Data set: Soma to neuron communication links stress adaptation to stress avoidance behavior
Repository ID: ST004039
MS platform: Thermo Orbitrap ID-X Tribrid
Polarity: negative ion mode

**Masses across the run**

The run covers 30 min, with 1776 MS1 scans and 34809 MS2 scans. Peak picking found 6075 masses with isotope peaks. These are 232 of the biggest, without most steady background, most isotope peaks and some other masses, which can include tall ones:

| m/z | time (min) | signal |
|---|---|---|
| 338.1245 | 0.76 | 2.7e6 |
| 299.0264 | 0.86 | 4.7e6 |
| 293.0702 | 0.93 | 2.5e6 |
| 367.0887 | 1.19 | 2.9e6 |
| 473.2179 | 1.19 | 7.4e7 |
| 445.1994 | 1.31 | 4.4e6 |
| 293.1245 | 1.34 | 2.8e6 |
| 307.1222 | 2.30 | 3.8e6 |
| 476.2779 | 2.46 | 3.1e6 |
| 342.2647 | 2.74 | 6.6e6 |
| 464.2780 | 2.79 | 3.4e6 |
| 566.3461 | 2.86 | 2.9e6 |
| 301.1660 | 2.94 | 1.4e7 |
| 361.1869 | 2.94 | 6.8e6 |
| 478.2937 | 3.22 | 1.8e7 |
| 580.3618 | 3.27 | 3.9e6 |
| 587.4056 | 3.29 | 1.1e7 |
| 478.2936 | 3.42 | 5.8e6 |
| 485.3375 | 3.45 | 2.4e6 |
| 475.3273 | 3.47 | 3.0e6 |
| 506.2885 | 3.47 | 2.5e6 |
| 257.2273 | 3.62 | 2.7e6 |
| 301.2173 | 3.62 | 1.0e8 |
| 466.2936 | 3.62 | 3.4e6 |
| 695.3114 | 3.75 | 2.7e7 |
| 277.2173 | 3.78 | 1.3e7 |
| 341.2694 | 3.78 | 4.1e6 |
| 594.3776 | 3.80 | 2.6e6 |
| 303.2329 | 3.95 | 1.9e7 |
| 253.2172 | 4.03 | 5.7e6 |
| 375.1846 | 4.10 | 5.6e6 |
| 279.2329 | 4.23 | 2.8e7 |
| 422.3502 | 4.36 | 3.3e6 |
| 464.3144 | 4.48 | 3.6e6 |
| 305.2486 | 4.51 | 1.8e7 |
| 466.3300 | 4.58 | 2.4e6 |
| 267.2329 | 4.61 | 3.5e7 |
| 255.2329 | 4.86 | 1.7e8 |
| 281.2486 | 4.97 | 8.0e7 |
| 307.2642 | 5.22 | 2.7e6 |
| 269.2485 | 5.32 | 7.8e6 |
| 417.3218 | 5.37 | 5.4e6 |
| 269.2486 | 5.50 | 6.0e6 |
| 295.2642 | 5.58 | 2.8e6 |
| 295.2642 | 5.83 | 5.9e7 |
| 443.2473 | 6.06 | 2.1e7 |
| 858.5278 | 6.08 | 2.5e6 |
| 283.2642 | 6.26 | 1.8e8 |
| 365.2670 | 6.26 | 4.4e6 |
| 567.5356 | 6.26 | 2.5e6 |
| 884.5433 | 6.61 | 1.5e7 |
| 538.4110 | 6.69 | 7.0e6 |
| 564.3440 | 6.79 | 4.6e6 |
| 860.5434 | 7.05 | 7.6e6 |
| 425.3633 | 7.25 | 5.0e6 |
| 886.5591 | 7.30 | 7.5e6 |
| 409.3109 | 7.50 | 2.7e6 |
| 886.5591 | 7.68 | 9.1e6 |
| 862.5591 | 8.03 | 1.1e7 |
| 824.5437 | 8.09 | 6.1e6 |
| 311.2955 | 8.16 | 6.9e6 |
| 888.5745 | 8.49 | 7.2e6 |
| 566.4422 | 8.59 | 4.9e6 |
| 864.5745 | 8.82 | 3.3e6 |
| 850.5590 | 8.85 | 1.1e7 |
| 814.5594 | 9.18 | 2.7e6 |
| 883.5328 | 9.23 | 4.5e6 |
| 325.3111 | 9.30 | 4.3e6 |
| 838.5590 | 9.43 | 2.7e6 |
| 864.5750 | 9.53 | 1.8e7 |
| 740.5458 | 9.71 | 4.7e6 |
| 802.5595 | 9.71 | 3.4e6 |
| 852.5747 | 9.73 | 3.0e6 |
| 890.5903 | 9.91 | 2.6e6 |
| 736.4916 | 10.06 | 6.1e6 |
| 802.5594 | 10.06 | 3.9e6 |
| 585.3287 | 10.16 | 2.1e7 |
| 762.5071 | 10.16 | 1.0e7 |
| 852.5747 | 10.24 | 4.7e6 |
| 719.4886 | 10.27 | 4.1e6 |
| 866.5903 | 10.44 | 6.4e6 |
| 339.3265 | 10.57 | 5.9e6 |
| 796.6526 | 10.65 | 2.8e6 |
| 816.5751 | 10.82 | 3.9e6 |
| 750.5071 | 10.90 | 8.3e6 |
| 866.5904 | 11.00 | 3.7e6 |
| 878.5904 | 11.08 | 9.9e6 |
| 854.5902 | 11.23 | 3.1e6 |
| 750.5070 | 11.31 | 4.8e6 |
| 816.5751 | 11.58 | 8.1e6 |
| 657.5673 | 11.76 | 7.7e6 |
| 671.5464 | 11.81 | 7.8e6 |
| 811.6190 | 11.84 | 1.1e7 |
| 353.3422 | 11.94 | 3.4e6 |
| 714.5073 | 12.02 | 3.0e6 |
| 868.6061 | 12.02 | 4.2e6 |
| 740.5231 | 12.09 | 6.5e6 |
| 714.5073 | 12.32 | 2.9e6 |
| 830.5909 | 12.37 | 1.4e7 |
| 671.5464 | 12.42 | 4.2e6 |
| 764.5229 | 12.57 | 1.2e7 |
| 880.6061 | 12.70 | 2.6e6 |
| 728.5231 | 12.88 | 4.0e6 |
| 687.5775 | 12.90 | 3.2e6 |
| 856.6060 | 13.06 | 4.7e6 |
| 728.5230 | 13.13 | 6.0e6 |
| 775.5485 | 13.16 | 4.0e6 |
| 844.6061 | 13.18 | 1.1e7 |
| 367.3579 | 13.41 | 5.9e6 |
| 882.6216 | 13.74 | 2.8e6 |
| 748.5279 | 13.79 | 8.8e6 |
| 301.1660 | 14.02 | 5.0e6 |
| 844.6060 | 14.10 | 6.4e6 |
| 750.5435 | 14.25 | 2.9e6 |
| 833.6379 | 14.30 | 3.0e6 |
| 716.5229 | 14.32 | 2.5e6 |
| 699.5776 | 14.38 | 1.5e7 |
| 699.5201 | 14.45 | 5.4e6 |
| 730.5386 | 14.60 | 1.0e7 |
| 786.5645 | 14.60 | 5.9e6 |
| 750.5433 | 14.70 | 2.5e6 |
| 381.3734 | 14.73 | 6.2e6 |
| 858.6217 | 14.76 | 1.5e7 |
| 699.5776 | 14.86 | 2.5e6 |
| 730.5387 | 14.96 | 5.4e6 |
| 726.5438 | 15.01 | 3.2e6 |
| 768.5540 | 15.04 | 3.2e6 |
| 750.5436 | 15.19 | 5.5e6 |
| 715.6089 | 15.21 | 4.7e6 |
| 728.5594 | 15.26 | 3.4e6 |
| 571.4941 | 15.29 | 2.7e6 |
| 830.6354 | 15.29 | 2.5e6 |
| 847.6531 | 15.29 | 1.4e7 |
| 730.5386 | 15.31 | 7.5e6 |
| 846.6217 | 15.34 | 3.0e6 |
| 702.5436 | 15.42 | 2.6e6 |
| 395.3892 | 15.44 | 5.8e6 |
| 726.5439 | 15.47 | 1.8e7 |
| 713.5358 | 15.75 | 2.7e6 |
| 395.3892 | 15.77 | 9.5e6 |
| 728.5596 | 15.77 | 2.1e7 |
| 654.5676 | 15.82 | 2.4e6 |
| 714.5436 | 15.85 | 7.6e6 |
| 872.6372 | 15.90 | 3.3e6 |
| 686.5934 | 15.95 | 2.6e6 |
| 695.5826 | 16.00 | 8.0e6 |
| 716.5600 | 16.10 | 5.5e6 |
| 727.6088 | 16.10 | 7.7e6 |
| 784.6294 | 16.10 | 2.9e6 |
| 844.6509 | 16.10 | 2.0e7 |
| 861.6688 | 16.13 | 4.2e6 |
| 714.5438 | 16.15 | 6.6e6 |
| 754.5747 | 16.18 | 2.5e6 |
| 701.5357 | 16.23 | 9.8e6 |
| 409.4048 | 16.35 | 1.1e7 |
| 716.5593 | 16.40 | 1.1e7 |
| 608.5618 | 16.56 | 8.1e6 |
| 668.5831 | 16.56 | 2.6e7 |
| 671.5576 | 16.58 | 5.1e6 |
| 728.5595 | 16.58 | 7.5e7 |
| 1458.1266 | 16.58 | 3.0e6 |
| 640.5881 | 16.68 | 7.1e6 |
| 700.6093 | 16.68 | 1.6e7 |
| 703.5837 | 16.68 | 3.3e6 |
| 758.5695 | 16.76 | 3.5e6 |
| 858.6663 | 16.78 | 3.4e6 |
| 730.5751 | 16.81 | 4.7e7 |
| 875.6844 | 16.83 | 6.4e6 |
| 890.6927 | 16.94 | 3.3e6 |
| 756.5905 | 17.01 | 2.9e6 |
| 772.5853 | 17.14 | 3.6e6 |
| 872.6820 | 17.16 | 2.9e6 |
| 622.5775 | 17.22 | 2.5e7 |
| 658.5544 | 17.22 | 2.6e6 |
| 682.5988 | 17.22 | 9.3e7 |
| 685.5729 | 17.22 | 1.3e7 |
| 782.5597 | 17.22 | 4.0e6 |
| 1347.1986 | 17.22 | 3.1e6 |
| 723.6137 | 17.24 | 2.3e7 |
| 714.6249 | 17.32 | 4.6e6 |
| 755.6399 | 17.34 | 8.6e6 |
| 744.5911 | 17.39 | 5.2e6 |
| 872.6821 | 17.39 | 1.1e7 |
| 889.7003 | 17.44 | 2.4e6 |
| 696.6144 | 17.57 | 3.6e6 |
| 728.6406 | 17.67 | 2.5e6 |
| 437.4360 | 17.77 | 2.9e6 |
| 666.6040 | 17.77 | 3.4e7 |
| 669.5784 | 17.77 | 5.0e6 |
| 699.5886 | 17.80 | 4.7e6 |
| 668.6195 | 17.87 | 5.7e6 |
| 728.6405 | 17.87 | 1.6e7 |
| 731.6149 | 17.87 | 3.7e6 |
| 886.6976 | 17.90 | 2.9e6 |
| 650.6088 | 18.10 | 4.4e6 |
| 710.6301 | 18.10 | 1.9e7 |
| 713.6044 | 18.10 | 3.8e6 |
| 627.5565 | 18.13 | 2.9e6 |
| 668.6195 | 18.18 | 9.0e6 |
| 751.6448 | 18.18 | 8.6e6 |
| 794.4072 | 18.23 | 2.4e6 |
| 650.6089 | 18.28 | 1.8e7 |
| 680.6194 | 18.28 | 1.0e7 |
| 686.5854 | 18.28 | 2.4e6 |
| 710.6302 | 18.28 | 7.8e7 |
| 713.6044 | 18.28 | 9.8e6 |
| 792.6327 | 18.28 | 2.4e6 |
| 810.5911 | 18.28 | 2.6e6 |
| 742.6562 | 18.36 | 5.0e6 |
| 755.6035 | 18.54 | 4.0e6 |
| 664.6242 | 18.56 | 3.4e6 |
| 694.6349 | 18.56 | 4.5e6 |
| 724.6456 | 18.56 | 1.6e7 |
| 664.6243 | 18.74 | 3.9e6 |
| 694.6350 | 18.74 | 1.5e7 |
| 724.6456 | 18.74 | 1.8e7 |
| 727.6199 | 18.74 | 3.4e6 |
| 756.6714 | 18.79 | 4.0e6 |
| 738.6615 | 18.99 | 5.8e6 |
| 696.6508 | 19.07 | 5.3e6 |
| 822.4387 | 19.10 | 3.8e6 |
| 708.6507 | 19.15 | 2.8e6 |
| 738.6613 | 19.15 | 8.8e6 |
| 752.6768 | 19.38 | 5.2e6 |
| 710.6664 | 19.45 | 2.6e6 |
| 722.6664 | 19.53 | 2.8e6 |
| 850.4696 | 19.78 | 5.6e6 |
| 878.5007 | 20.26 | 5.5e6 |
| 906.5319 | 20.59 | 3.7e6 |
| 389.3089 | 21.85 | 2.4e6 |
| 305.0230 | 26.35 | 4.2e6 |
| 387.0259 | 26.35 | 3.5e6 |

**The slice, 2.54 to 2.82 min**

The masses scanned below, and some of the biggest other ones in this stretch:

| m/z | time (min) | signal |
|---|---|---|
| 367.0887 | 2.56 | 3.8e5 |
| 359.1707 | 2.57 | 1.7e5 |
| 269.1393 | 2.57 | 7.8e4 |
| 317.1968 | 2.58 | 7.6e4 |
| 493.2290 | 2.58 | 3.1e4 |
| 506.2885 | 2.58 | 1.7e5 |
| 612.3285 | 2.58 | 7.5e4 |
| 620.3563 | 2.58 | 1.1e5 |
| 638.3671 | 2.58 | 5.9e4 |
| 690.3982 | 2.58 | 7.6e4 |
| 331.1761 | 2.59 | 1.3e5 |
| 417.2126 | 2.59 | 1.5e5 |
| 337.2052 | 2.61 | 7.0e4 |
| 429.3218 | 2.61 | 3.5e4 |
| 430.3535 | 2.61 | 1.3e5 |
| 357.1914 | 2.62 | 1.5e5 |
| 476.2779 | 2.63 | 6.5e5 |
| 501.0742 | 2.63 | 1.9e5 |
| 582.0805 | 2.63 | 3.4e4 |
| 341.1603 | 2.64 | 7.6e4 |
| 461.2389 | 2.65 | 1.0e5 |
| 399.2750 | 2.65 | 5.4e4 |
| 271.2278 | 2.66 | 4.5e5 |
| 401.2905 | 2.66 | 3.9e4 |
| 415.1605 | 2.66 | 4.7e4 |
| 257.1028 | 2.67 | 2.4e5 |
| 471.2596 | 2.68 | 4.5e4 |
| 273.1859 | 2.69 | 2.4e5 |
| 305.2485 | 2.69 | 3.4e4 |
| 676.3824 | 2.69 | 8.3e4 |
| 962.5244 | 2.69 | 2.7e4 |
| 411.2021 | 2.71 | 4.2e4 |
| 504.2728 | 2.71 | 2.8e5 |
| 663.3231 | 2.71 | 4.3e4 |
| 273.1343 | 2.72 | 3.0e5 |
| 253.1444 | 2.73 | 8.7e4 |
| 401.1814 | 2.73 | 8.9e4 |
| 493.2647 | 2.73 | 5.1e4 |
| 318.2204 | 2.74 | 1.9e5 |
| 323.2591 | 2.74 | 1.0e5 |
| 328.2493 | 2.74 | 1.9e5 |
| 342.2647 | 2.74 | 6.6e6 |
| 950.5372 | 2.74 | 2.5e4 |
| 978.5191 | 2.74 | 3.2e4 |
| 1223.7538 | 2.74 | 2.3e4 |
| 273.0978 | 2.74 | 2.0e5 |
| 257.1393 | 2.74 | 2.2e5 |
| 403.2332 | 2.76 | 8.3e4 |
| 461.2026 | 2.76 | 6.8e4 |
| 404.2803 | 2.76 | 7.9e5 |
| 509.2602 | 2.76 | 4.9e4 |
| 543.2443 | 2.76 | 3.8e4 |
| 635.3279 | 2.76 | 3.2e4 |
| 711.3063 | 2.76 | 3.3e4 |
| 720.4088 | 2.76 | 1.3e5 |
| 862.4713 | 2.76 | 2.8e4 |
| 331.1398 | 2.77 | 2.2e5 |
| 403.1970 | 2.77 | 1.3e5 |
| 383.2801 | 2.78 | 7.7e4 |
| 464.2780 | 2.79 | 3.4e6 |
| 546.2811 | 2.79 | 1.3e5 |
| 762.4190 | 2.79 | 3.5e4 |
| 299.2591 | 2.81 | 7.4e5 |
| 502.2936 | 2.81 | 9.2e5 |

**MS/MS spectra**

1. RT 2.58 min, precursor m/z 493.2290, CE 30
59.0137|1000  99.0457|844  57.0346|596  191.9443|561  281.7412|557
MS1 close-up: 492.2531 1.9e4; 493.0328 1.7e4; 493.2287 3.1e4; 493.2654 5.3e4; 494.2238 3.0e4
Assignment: Ion formula C22H37O12-; adduct and structure open. This ion alone may not settle the call.
Peak formulas, by exact mass: 57.0346: C3H5O-; 59.0137: C2H3O2-; 99.0457: C5H7O2-

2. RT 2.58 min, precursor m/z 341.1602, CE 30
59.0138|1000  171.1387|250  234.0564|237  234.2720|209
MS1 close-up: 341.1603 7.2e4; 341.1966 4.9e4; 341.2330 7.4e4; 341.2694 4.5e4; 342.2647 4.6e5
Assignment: Ion formula C17H25O7-; adduct and structure open.
Peak formulas, by exact mass: 59.0138: C2H3O2-; 171.1387: C10H19O2-

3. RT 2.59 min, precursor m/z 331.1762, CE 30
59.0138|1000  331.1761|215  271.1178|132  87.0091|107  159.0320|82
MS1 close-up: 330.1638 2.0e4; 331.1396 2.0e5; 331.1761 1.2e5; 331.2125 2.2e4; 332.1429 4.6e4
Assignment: Ion formula C16H27O7-; adduct and structure open.
Peak formulas, by exact mass: 59.0138: C2H3O2-; 87.0091: C3H3O3-; 271.1178: C13H19O6- loss of C3H8O; 331.1761: precursor

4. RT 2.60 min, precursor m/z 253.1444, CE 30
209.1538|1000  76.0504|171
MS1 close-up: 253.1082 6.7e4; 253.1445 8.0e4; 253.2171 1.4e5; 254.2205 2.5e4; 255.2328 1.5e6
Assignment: Ion formula C14H21O4-; adduct and structure open.
Peak formulas, by exact mass: 209.1538: C13H21O2- loss of CO2

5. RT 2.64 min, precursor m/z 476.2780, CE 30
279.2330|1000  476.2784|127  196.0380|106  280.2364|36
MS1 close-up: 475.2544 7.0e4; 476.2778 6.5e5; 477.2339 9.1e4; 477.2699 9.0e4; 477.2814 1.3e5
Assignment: Level 3: LPE 18:2 | C23H44NO7P | [M-H]-.
Peak formulas, by exact mass: 196.0380: C5H11NO5P-; 279.2330: C18H31O2-; 476.2784: precursor

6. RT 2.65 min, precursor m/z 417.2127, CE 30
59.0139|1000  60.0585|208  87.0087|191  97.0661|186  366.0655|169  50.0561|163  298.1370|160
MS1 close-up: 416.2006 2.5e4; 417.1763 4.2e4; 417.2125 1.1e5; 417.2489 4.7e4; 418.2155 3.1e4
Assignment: Ion formula C20H33O9-; adduct and structure open.
Peak formulas, by exact mass: 59.0139: C2H3O2-; 87.0087: C3H3O3-; 97.0661: C6H9O-

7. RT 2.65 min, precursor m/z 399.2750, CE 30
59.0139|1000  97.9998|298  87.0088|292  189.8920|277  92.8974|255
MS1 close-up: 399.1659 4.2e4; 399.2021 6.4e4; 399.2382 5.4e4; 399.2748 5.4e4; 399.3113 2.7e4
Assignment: Best ion formula, uncertain: C22H39O6-. The spectrum may be mixed.
Peak formulas, by exact mass: 59.0139: C2H3O2-; 87.0088: C3H3O3-

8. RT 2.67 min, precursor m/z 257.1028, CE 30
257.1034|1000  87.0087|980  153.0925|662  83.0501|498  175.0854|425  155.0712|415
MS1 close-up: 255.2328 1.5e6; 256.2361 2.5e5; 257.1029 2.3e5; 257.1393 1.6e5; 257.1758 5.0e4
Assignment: Ion formula C12H17O6-; adduct and structure open.
Peak formulas, by exact mass: 83.0501: C5H7O-; 87.0087: C3H3O3-; 153.0925: C9H13O2-; 155.0712: C8H11O3-; 257.1034: precursor

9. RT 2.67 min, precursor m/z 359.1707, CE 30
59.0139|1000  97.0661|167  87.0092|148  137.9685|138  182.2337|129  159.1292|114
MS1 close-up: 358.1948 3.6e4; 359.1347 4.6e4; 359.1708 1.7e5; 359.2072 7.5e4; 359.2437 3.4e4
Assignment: Ion formula C17H27O8-; adduct and structure open.
Peak formulas, by exact mass: 59.0139: C2H3O2-; 87.0092: C3H3O3-; 97.0661: C6H9O-

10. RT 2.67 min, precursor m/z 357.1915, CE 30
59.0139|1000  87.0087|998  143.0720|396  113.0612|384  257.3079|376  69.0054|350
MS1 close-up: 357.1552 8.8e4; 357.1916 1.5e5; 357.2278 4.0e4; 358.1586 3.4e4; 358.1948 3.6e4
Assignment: Ion formula C18H29O7-; adduct and structure open.
Peak formulas, by exact mass: 59.0139: C2H3O2-; 87.0087: C3H3O3-; 113.0612: C6H9O2-; 143.0720: C7H11O3-

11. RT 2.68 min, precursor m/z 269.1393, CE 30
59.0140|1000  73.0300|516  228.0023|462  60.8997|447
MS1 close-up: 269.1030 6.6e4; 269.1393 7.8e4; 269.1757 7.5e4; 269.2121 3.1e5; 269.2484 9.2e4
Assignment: Ion formula C14H21O5-; adduct and structure open.
Peak formulas, by exact mass: 59.0140: C2H3O2-; 73.0300: C3H5O2-

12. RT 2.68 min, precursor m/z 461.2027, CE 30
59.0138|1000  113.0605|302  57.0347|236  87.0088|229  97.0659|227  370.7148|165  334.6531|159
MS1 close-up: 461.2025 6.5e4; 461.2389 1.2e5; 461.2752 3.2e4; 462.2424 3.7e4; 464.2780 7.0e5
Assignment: Ion formula C21H33O11-; adduct and structure open.
Peak formulas, by exact mass: 57.0347: C3H5O-; 59.0138: C2H3O2-; 87.0088: C3H3O3-; 97.0659: C6H9O-; 113.0605: C6H9O2-

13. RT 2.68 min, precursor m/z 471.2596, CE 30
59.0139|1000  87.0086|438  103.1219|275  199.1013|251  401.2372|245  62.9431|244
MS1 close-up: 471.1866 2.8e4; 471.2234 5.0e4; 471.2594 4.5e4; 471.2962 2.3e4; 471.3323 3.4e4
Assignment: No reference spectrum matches. No formula scored well. The spectrum may be mixed.

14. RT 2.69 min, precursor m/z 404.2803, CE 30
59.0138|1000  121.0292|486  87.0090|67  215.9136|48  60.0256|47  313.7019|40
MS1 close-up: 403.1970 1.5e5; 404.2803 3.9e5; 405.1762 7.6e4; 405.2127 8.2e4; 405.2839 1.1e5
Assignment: Ion formula C24H38NO4-; adduct and structure open.
Peak formulas, by exact mass: 59.0138: C2H3O2-; 87.0090: C3H3O3-; 121.0292: C7H5O2-

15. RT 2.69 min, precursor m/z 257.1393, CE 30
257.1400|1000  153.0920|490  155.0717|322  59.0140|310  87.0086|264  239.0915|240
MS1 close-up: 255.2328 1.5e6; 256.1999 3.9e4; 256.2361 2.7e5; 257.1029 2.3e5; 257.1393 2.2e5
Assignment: Ion formula C13H21O5-; adduct and structure open.
Peak formulas, by exact mass: 59.0140: C2H3O2-; 87.0086: C3H3O3-; 153.0920: C9H13O2-; 155.0717: C8H11O3-; 257.1400: precursor

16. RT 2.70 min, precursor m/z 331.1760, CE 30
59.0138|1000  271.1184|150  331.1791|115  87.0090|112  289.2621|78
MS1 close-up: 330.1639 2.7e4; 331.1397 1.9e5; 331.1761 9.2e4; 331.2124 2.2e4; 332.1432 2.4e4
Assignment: Ion formula C16H27O7-; adduct and structure open.
Peak formulas, by exact mass: 59.0138: C2H3O2-; 87.0090: C3H3O3-; 271.1184: C13H19O6- loss of C3H8O; 331.1791: precursor

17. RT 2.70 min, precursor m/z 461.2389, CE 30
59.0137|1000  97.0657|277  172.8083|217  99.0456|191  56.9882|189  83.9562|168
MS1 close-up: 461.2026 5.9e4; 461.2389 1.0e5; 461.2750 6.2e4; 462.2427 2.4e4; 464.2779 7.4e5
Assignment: Ion formula C22H37O10-; adduct and structure open.
Peak formulas, by exact mass: 59.0137: C2H3O2-; 97.0657: C6H9O-; 99.0456: C5H7O2-

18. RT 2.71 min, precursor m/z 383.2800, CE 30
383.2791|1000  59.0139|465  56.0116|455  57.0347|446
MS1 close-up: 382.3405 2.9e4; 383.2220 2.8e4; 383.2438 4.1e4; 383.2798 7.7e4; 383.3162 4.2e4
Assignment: Ion formula C22H39O5-; adduct and structure open.
Peak formulas, by exact mass: 57.0347: C3H5O-; 59.0139: C2H3O2-; 383.2791: precursor

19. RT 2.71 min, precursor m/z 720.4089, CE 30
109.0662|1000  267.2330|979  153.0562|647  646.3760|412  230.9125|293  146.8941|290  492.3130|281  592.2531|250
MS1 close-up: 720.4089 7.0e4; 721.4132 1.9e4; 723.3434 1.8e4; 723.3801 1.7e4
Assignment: Ion formula C35H63NO12P-; adduct and structure open.
Peak formulas, by exact mass: 109.0662: C7H9O-; 153.0562: C8H9O3-; 267.2330: C17H31O2-; 592.2531: C26H43NO12P-

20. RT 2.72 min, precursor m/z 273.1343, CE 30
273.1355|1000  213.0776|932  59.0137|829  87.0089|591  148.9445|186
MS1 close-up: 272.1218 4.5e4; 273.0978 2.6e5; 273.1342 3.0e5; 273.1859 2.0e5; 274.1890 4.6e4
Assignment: Ion formula C13H21O6-; adduct and structure open.
Peak formulas, by exact mass: 59.0137: C2H3O2-; 87.0089: C3H3O3-; 213.0776: C10H13O5- loss of C3H8O; 273.1355: precursor

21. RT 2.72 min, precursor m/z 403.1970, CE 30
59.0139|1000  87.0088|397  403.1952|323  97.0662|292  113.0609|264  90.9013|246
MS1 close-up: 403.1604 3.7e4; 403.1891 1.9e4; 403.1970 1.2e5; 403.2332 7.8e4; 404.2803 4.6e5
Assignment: Ion formula C19H31O9-; adduct and structure open.
Peak formulas, by exact mass: 59.0139: C2H3O2-; 87.0088: C3H3O3-; 97.0662: C6H9O-; 113.0609: C6H9O2-; 403.1952: precursor

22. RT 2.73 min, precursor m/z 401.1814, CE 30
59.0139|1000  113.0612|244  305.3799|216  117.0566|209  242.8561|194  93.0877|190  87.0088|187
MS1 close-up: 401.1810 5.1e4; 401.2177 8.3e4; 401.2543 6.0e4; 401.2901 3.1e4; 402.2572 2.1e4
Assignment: Ion formula C19H29O9-; adduct and structure open.
Peak formulas, by exact mass: 59.0139: C2H3O2-; 87.0088: C3H3O3-; 113.0612: C6H9O2-; 117.0566: C5H9O3-

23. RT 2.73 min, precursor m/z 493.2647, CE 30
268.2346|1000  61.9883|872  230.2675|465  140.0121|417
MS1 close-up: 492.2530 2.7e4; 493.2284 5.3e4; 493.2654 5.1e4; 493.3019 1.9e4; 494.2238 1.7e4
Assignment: Best ion formula, uncertain: C23H41O11-. This ion alone may not settle the call. Some main peaks are unassigned, so the spectrum may be mixed. The spectrum may be mixed.

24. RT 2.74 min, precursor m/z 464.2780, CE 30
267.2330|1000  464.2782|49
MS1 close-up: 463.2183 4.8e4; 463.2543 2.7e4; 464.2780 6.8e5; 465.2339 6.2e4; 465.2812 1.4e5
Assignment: [M-H]- of LPE 17:1, C22H44NO7P (rule-based lipid annotation). The chain is known only by its carbons and double bonds.
Peak formulas, by exact mass: 267.2330: C17H31O2-; 464.2782: precursor

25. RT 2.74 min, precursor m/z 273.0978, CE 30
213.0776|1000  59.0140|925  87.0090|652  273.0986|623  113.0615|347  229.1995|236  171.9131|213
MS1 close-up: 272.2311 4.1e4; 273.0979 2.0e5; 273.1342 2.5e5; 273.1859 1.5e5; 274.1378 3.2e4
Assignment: Ion formula C12H17O7-; adduct and structure open.
Peak formulas, by exact mass: 59.0140: C2H3O2-; 87.0090: C3H3O3-; 113.0615: C6H9O2-; 213.0776: C10H13O5- loss of C2H4O2; 273.0986: precursor

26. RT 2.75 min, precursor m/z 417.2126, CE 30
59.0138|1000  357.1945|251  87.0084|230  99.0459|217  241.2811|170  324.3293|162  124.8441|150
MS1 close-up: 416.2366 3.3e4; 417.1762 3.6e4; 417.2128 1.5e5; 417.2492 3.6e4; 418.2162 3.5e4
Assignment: Ion formula C20H33O9-; adduct and structure open.
Peak formulas, by exact mass: 59.0138: C2H3O2-; 87.0084: C3H3O3-; 99.0459: C5H7O2-

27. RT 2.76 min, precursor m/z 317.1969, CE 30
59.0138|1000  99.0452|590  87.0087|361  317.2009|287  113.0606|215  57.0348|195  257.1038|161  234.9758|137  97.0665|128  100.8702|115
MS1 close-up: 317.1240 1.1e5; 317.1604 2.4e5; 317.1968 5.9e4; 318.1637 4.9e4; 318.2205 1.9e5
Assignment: Ion formula C16H29O6-; adduct and structure open.
Peak formulas, by exact mass: 57.0348: C3H5O-; 59.0138: C2H3O2-; 87.0087: C3H3O3-; 97.0665: C6H9O-; 99.0452: C5H7O2-; 113.0606: C6H9O2-

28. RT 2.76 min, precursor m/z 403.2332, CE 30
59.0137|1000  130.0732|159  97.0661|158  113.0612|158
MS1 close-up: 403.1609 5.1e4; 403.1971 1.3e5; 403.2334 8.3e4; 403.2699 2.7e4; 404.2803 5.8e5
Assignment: Ion formula C20H35O8-; adduct and structure open.
Peak formulas, by exact mass: 59.0137: C2H3O2-; 97.0661: C6H9O-; 113.0612: C6H9O2-

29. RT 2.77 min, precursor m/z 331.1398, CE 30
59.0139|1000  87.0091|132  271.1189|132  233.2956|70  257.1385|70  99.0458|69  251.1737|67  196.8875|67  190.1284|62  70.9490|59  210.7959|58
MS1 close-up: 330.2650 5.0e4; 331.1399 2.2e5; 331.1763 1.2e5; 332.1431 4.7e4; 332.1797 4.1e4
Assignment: Ion formula C15H23O8-; adduct and structure open.
Peak formulas, by exact mass: 59.0139: C2H3O2-; 87.0091: C3H3O3-; 99.0458: C5H7O2-; 257.1385: C13H21O5- loss of C2H2O3; 271.1189: C13H19O6- loss of C2H4O2

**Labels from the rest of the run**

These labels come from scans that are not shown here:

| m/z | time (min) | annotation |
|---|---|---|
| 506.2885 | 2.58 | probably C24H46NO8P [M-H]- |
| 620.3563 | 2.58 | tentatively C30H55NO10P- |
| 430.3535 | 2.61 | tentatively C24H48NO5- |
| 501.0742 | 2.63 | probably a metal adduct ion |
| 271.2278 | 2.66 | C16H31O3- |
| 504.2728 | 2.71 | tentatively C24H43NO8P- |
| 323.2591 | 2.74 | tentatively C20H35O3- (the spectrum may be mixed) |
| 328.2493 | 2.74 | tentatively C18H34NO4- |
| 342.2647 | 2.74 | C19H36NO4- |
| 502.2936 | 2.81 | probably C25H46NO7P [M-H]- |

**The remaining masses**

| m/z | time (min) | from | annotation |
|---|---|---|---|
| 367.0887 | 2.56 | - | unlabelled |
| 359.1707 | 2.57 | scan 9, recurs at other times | C17H27O8- (perhaps background, or a peak's tail) |
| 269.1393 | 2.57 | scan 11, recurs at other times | C14H21O5- (perhaps background, or a peak's tail) |
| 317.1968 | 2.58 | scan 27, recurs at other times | C16H29O6- (perhaps background, or a peak's tail) |
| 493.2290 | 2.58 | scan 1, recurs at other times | probably C22H37O12- (perhaps background, or a peak's tail) |
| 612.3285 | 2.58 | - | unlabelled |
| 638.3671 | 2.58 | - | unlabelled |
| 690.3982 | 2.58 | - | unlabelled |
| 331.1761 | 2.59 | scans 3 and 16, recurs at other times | C16H27O7- (perhaps background, or a peak's tail) |
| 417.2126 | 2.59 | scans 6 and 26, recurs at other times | C20H33O9- (perhaps background, or a peak's tail) |
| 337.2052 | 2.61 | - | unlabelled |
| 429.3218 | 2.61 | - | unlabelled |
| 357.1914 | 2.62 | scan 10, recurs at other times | C18H29O7- (perhaps background, or a peak's tail) |
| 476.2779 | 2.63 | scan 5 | LPE 18:2, C23H44NO7P [M-H]- |
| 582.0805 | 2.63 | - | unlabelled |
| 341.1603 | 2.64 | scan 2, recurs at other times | C17H25O7- (perhaps background, or a peak's tail) |
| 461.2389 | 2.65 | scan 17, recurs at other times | C22H37O10- (perhaps background, or a peak's tail) |
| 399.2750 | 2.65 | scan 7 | tentatively C22H39O6- (the spectrum may be mixed) |
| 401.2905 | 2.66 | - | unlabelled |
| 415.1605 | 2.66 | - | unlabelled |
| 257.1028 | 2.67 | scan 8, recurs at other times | C12H17O6- (perhaps background, or a peak's tail) |
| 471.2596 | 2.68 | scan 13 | unlabelled |
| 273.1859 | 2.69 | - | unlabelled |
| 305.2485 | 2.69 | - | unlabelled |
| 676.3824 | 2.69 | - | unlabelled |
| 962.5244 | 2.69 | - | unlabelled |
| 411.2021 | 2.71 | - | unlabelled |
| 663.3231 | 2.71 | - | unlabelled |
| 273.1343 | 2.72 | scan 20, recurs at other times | C13H21O6- (perhaps background, or a peak's tail) |
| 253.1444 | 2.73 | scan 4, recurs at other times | C14H21O4- (perhaps background, or a peak's tail) |
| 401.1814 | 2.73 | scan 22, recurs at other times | C19H29O9- (perhaps background, or a peak's tail) |
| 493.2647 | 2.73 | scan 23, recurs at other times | tentatively C23H41O11- (the spectrum may be mixed) (perhaps background, or a peak's tail) |
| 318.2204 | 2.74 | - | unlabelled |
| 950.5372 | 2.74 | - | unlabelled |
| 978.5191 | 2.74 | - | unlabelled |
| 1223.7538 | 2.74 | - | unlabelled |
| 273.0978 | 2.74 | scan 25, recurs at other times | C12H17O7- (perhaps background, or a peak's tail) |
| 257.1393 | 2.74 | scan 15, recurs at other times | C13H21O5- (perhaps background, or a peak's tail) |
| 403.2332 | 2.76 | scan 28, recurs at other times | C20H35O8- (perhaps background, or a peak's tail) |
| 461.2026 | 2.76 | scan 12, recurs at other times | C21H33O11- (perhaps background, or a peak's tail) |
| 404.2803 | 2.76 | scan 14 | C24H38NO4- |
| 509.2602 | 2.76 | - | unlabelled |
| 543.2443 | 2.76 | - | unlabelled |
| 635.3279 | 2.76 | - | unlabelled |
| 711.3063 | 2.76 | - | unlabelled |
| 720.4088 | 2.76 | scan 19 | C35H63NO12P- |
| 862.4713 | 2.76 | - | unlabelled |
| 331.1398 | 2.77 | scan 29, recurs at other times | C15H23O8- (perhaps background, or a peak's tail) |
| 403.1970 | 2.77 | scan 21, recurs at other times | C19H31O9- (perhaps background, or a peak's tail) |
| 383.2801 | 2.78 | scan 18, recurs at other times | C22H39O5- (perhaps background, or a peak's tail) |
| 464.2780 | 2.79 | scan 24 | LPE 17:1, C22H44NO7P [M-H]- |
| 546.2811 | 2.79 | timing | probably [M-H+CH3COONa]- of the molecule that gives 464.2780 (LPE 17:1) |
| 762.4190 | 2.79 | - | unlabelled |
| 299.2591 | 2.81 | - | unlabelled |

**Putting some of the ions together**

- At 2.79 min, 2 masses probably come from one molecule, LPE 17:1 (C22H44NO7P): 464.2780 [M-H]- and 546.2811 [M-H+CH3COONa]-.